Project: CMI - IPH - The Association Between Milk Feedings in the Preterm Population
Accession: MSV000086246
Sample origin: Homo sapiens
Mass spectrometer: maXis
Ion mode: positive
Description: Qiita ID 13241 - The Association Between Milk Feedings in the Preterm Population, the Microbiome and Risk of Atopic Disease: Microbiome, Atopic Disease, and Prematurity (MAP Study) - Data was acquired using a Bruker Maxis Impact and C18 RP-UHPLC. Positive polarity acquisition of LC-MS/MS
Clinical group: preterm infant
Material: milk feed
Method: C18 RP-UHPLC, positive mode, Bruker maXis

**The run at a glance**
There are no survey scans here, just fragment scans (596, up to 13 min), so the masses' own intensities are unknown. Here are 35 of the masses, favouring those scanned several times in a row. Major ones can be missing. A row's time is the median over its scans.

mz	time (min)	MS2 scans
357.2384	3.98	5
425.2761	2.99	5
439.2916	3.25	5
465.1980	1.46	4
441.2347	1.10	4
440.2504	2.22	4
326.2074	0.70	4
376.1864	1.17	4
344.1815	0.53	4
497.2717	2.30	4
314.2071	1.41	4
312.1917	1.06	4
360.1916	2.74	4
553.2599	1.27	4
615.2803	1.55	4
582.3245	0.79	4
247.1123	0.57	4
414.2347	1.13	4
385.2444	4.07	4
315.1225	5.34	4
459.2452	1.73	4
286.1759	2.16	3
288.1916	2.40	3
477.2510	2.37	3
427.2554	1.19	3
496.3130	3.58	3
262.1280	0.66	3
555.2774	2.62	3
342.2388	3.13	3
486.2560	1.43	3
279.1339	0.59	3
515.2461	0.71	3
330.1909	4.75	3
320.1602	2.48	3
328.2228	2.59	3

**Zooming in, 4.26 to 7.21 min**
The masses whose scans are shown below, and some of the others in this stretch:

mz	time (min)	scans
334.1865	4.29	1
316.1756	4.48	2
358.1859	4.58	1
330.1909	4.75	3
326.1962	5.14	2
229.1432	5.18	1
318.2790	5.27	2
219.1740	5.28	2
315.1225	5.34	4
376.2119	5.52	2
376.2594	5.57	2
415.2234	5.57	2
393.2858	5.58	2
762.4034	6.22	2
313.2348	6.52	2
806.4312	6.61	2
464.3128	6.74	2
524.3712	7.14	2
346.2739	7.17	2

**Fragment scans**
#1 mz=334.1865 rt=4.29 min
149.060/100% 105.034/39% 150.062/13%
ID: The ion is C15H28NO7+. This ion alone may not settle the call.
Annotated peaks:
- 105.034 C7H5O+
- 149.060 C9H9O2+

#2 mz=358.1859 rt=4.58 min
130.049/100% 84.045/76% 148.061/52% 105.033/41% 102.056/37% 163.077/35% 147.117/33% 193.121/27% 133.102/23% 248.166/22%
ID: The ion is C17H28NO7+. Class: Carboxylic acids and derivatives.
Annotated peaks:
- 84.045 C4H6NO+
- 102.056 C4H8NO2+
- 105.033 C7H5O+
- 130.049 C5H8NO3+
- 133.102 C10H13+
- 147.117 C11H15+
- 148.061 C5H10NO4+

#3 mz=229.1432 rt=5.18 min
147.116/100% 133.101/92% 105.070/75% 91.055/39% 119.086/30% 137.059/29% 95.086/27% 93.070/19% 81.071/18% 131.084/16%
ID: Likely formula C12H20O4 ([M+H]+, ion C12H21O4+).
Annotated peaks:
- 81.071 C6H9+
- 91.055 C7H7+
- 93.070 C7H9+
- 95.086 C7H11+
- 105.070 C8H9+
- 119.086 C9H11+
- 133.101 C10H13+
- 147.116 C11H15+

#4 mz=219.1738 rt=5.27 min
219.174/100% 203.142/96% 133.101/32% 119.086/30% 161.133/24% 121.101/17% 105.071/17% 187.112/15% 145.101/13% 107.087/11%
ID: The ion is C15H23O+.
Annotated peaks:
- 105.071 C8H9+
- 119.086 C9H11+
- 121.101 C9H13+ (loss of C6H10O)
- 133.101 C10H13+ (loss of C5H10O)
- 145.101 C11H13+ (loss of C4H10O)
- 161.133 C12H17+ (loss of C3H6O)
- 203.142 C14H19O+ (loss of CH4)
- 219.174 C15H23O+ (precursor)

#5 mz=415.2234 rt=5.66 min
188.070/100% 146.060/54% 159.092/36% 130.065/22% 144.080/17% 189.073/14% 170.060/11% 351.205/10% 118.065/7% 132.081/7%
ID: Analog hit: FA 11:1 amide of tryptophan | [M+H]+ | delta +43.9898 | +CO2. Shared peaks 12, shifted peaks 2. Formula C23H30N2O5, [M+H]+. Reads as a carboxyl group added. The link is tentative.
Annotated peaks:
- 118.065 C8H8N+
- 130.065 C9H8N+
- 132.081 C9H10N+
- 144.080 C10H10N+
- 146.060 C9H8NO+
- 159.092 C10H11N2+
- 170.060 C11H8NO+
- 188.070 C11H10NO2+

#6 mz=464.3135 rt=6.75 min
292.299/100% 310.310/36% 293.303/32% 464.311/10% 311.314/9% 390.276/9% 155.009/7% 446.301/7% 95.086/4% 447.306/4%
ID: Likely formula C23H46NO6P ([M+H]+, ion C23H47NO6P+). Class: Glycerophospholipids.
Candidates for C23H46NO6P [M+H]+, with the chance of each:
- CCCCCC=CCC=CCCCCCCCCNCCOP(=O)(O)OCC(O)CO (in silico): 14%
- something else: 86%
Annotated peaks:
- 292.299 C20H38N+
- 310.310 C20H40NO+
- 464.311 C23H47NO6P+ (precursor)

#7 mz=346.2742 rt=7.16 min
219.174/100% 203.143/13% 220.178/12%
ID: The ion is C22H36NO2+.
Annotated peaks:
- 203.143 C14H19O+
- 219.174 C15H23O+

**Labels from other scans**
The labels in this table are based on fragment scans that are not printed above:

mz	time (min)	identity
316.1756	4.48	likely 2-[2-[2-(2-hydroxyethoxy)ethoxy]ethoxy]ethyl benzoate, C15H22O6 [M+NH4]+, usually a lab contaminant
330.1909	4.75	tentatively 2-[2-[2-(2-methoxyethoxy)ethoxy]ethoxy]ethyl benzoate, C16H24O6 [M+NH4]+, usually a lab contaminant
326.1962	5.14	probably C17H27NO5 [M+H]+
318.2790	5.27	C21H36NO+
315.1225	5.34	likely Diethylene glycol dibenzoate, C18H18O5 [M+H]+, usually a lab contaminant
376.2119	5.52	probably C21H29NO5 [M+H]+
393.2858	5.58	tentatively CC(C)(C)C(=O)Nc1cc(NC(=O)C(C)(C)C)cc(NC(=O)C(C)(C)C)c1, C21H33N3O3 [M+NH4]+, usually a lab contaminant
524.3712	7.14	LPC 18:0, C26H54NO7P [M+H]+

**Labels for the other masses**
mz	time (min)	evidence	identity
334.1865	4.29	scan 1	probably C15H28NO7+
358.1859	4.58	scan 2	C17H28NO7+
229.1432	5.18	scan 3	probably C12H20O4 [M+H]+
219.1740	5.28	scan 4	C15H23O+
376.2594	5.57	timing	probably [M+H]+ of the molecule that gives 393.2858 (C21H33N3O3), usually a lab contaminant
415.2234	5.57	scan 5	probably C23H30N2O5 [M+H]+
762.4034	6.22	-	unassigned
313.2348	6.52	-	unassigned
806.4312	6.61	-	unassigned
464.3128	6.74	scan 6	probably C23H46NO6P [M+H]+
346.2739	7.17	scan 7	C22H36NO2+

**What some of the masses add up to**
- At 5.58 min, 2 masses probably come from one molecule, tentatively CC(C)(C)C(=O)Nc1cc(NC(=O)C(C)(C)C)cc(NC(=O)C(C)(C)C)c1 (C21H33N3O3), usually a lab contaminant: 393.2858 [M+NH4]+ and 376.2594 [M+H]+.